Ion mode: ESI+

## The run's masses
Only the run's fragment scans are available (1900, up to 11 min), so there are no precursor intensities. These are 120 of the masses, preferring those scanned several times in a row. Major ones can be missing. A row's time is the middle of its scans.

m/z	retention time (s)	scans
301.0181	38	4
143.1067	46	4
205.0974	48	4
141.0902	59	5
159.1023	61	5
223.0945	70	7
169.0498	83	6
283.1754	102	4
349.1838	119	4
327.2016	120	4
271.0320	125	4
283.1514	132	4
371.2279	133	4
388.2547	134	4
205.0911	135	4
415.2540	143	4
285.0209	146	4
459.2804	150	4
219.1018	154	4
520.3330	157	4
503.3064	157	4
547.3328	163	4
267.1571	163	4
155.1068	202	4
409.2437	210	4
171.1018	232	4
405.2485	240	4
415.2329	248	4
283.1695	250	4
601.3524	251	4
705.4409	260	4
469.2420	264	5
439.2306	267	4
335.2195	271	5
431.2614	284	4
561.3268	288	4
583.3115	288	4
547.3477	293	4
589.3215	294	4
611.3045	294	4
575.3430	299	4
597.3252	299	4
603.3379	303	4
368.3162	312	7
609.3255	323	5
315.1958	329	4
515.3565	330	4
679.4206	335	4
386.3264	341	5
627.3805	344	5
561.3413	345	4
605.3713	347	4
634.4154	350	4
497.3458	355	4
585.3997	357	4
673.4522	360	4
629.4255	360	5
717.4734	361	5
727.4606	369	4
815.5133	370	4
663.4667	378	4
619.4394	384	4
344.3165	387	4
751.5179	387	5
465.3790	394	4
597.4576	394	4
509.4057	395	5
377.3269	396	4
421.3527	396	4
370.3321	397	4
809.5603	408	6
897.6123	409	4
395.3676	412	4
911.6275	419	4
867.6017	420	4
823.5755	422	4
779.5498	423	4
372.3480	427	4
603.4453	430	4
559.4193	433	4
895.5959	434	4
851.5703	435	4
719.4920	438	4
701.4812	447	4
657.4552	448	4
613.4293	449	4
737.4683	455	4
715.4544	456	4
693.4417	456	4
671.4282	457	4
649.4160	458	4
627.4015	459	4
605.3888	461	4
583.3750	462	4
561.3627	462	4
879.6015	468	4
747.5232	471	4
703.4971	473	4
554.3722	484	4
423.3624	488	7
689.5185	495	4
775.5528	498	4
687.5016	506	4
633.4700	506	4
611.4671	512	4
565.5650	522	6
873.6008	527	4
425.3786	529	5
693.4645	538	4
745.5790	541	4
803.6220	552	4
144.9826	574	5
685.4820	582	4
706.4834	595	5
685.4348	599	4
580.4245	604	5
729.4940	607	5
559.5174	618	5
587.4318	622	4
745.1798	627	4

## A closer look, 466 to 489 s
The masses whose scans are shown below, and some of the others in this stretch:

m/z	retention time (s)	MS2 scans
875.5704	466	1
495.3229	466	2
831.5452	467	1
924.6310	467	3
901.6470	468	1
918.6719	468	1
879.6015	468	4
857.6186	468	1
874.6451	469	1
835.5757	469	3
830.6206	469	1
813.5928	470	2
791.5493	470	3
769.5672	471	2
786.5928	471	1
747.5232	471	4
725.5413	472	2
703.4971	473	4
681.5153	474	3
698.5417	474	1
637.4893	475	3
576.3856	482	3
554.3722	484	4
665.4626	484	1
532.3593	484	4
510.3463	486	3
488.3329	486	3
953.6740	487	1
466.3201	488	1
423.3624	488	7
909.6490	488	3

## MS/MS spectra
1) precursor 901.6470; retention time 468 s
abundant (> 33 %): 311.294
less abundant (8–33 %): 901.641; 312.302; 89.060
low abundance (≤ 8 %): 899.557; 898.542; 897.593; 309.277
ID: Tentative composition C46H93O16+.
Candidates for C46H92O16 [M+H]+, with the chance of each: CCCCCCCCCCCCCCCCCC(=O)OCCOCCOCCOCCOCCOCCOCCOCCOCCOCCOCCOCCOCCOCCO (0.49); none of these (0.51)
Assigned peaks: 89.060 C4H9O2+; 311.294 C20H39O2+; 901.641 precursor

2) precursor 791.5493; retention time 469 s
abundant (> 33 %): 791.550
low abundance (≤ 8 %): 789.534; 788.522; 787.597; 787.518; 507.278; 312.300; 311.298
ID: Tentative composition C40H80NaO13+.

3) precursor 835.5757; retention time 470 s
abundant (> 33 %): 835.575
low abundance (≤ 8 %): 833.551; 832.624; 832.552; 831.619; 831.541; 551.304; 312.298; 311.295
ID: Tentative composition C42H84NaO14+. Another ion of the same compound would help confirm this.

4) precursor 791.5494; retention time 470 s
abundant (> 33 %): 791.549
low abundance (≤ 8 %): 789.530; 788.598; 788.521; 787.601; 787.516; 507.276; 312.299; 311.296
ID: Tentative composition C40H80NaO13+.

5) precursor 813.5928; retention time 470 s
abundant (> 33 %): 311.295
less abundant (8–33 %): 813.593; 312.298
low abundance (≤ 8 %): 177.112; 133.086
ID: Tentatively CCCCCCCCCCCCCCCCCC(=O)OCCOCCOCCOCCOCCOCCOCCOCCOCCOCCOCCOCCO or a related isomer (C42H84O14, [M+H]+). A better scan would help confirm this.
Assigned peaks: 133.086 C6H13O3+; 177.112 C8H17O4+; 311.295 C20H39O2+; 813.593 precursor

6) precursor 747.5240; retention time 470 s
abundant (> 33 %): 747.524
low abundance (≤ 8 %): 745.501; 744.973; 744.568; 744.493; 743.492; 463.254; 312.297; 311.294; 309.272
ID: Tentative composition C38H76NaO12+.

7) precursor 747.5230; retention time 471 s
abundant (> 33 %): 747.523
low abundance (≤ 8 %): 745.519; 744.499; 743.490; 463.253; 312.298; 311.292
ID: Tentative composition C38H76NaO12+. A better scan would help confirm this.

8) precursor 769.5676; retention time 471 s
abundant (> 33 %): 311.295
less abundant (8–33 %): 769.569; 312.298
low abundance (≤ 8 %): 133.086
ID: Tentatively CCCCCCCCCCCCCCCCCC(=O)OCCOCCOCCOCCOCCOCCOCCOCCOCCOCCOCCO or a related isomer (C40H80O13, [M+H]+).
Assigned peaks: 133.086 C6H13O3+; 311.295 C20H39O2+; 769.569 precursor

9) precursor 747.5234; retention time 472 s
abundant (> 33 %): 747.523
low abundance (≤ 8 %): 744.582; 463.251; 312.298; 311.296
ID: C38H76NaO12+; most likely C38H76O12 as [M+Na]+. No structure assigned.
Candidates for C38H76O12 [M+Na]+, with the chance of each: CCCCCCCCCCCCCCCCCC(=O)OCCOCCOCCOCCOCCOCCOCCOCCOCCOCCO (0.51); none of these (0.49)
Assigned peaks: 311.296 C20H39O2+; 463.251 C20H40NaO10+; 747.523 precursor

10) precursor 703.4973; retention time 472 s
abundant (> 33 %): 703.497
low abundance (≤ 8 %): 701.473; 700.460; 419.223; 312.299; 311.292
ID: Tentative composition C36H72NaO11+. A better scan would help confirm this.

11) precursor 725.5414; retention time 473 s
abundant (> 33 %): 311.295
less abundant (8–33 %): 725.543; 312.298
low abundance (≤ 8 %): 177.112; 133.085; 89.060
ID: Elutes with scan 9, and together they fit one molecule, C38H76O12, as [M+Na]+ there and [M+H]+ here. Tentatively CCCCCCCCCCCCCCCCCC(=O)OCCOCCOCCOCCOCCOCCOCCOCCOCCOCCO or a related isomer (C38H76O12, [M+H]+).
Assigned peaks: 89.060 C4H9O2+; 177.112 C8H17O4+; 311.295 C20H39O2+; 725.543 precursor

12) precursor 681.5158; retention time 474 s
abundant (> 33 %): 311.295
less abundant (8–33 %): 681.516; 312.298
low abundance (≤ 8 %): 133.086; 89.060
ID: Tentatively CCCCCCCCCCCCCCCCCC(=O)OCCOCCOCCOCCOCCOCCOCCOCCOCCO or a related isomer (C36H72O11, [M+H]+). Class: Fatty Acyls.
Assigned peaks: 89.060 C4H9O2+; 133.086 C6H13O3+; 311.295 C20H39O2+; 681.516 precursor

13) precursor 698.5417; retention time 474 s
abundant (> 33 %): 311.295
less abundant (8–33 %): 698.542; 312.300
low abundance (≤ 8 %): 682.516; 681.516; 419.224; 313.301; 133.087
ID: Comes out with scan 12, and the two masses fit one molecule, C36H72O11, as [M+H]+ there and [M+NH4]+ here. [M+NH4]+ of C36H72O11; probably CCCCCCCCCCCCCCCCCC(=O)OCCOCCOCCOCCOCCOCCOCCOCCOCCO or a near isomer. Class: Fatty Acyls.
Assigned peaks: 133.087 C6H13O3+; 311.295 C20H39O2+; 681.516 C36H73O11+ (NH3 lost); 698.542 precursor

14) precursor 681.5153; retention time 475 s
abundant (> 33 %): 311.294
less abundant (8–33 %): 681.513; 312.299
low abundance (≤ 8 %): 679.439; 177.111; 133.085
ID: Elutes with scan 13, and together they fit one molecule, C36H72O11, as [M+NH4]+ there and [M+H]+ here. The ion is then C36H73O11+.
Candidates for C36H72O11 [M+H]+, with the chance of each: CCCCCCCCCCCCCCCCCC(=O)OCCOCCOCCOCCOCCOCCOCCOCCOCCO (0.28); none of these (0.72)
Assigned peaks: 133.085 C6H13O3+; 311.294 C20H39O2+; 681.513 precursor

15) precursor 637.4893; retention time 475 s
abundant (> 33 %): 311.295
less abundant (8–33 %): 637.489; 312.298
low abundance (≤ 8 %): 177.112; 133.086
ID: Tentatively CCCCCCCCCCCCCCCCCC(=O)OCCOCCOCCOCCOCCOCCOCCOCCO or a related isomer (C34H68O10, [M+H]+). Class: Fatty Acyls.
Assigned peaks: 311.295 C20H39O2+; 637.489 precursor

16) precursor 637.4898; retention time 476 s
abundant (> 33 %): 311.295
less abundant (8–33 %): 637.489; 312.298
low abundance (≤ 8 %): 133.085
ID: Tentatively CCCCCCCCCCCCCCCCCC(=O)OCCOCCOCCOCCOCCOCCOCCOCCO or a related isomer (C34H68O10, [M+H]+). Class: Fatty Acyls.
Assigned peaks: 311.295 C20H39O2+; 637.489 precursor

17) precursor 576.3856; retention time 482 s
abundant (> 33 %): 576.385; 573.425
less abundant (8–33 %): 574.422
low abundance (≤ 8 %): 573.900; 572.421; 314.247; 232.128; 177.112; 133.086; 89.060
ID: By mass alone: 133.086 C6H13O3+, 89.060 C4H9O2+.

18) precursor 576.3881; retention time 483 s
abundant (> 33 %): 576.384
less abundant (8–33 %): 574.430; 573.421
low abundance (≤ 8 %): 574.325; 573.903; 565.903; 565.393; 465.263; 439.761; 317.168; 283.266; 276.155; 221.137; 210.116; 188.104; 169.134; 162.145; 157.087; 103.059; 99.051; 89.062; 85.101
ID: By mass alone: 169.134 C9H17N2O+, 157.087 C8H13O3+, 85.101 C6H13+.

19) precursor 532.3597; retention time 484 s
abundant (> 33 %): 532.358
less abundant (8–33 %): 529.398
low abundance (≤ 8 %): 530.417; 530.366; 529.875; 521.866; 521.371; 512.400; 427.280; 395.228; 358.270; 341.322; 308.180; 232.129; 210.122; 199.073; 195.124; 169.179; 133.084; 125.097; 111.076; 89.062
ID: No annotation.

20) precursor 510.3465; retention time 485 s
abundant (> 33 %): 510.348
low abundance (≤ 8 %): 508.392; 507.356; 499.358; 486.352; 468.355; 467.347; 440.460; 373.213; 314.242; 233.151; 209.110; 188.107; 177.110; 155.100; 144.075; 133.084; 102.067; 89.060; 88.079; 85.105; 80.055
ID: Tentative composition C25H54NO5P2+. A better scan would help confirm this.

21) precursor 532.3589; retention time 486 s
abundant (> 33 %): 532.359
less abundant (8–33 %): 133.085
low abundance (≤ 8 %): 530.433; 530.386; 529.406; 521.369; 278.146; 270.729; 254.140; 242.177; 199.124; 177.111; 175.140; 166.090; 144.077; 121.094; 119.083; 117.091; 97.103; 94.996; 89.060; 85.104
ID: By mass alone: 117.091 C6H13O2+, 89.060 C4H9O2+. Often a marker: 89.060 (polyethylene glycol unit); isomers are possible.

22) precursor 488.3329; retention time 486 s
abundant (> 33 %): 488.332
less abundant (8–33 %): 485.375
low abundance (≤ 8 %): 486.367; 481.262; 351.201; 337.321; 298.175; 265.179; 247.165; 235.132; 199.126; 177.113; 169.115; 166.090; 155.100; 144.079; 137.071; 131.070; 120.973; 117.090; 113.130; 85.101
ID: By mass alone: 85.101 C6H13+.

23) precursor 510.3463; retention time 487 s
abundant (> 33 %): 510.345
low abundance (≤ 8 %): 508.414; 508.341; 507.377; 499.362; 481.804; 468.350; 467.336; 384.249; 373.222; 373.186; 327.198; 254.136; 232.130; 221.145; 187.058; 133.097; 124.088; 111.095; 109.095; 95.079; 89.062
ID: Tentative composition C25H54NO5P2+. A better scan would help confirm this.

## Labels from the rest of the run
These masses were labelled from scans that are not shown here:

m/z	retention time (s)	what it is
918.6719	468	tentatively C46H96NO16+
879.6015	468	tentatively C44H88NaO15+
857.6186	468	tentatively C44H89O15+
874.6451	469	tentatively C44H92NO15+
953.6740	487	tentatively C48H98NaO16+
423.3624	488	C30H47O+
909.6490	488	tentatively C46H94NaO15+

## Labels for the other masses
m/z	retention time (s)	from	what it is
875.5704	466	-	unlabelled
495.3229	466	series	probably an ethoxylated polymer, one of a series with steps of C2H4O
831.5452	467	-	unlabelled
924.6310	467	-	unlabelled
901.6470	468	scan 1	tentatively C46H93O16+
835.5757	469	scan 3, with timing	probably [M+Na]+ of the molecule that gives 813.5928 (C42H84O14), usually a lab contaminant
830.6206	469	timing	probably [M+NH4]+ of the molecule that gives 813.5928 (C42H84O14), usually a lab contaminant
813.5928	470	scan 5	tentatively CCCCCCCCCCCCCCCCCC(=O)OCCOCCOCCOCCOCCOCCOCCOCCOCCOCCOCCOCCO or an isomer, C42H84O14 [M+H]+, usually a lab contaminant
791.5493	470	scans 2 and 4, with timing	probably [M+Na]+ of the molecule that gives 769.5672 (C40H80O13), usually a lab contaminant
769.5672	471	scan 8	tentatively CCCCCCCCCCCCCCCCCC(=O)OCCOCCOCCOCCOCCOCCOCCOCCOCCOCCOCCO or an isomer, C40H80O13 [M+H]+, usually a lab contaminant
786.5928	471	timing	probably [M+NH4]+ of the molecule that gives 769.5672 (C40H80O13), usually a lab contaminant
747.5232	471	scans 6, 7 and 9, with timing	probably [M+Na]+ of the molecule that gives 725.5413 (C38H76O12), usually a lab contaminant
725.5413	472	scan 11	tentatively CCCCCCCCCCCCCCCCCC(=O)OCCOCCOCCOCCOCCOCCOCCOCCOCCOCCO or an isomer, C38H76O12 [M+H]+, usually a lab contaminant
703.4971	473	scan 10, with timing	probably [M+Na]+ of the molecule that gives 698.5417 (C36H72O11), usually a lab contaminant
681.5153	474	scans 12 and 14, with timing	probably [M+H]+ of the molecule that gives 698.5417 (C36H72O11), usually a lab contaminant
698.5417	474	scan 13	likely CCCCCCCCCCCCCCCCCC(=O)OCCOCCOCCOCCOCCOCCOCCOCCOCCO or an isomer, C36H72O11 [M+NH4]+, usually a lab contaminant
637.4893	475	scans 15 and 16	tentatively CCCCCCCCCCCCCCCCCC(=O)OCCOCCOCCOCCOCCOCCOCCOCCO or an isomer, C34H68O10 [M+H]+, usually a lab contaminant
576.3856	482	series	probably an ethoxylated polymer, one of a series with steps of C2H4O
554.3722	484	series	probably an ethoxylated polymer, one of a series with steps of C2H4O
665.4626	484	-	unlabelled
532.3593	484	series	probably an ethoxylated polymer, one of a series with steps of C2H4O
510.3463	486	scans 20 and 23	tentatively C25H54NO5P2+, in a PEG-type series, so probably a contaminant
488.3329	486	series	probably an ethoxylated polymer, one of a series with steps of C2H4O
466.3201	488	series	probably an ethoxylated polymer, one of a series with steps of C2H4O

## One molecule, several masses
- At 470 s, 3 masses probably come from one molecule, tentatively CCCCCCCCCCCCCCCCCC(=O)OCCOCCOCCOCCOCCOCCOCCOCCOCCOCCOCCOCCO or an isomer (C42H84O14), usually a lab contaminant: 813.5928 [M+H]+, 835.5757 [M+Na]+ and 830.6206 [M+NH4]+.
- At 471 s, 3 masses probably come from one molecule, tentatively CCCCCCCCCCCCCCCCCC(=O)OCCOCCOCCOCCOCCOCCOCCOCCOCCOCCOCCO or an isomer (C40H80O13), usually a lab contaminant: 769.5672 [M+H]+, 791.5493 [M+Na]+ and 786.5928 [M+NH4]+.
- At 472 s, 2 masses probably come from one molecule, tentatively CCCCCCCCCCCCCCCCCC(=O)OCCOCCOCCOCCOCCOCCOCCOCCOCCOCCO or an isomer (C38H76O12), usually a lab contaminant: 725.5413 [M+H]+ and 747.5232 [M+Na]+.
- At 474 s, 3 masses probably come from one molecule, likely CCCCCCCCCCCCCCCCCC(=O)OCCOCCOCCOCCOCCOCCOCCOCCOCCO or an isomer (C36H72O11), usually a lab contaminant: 698.5417 [M+NH4]+, 681.5153 [M+H]+ and 703.4971 [M+Na]+.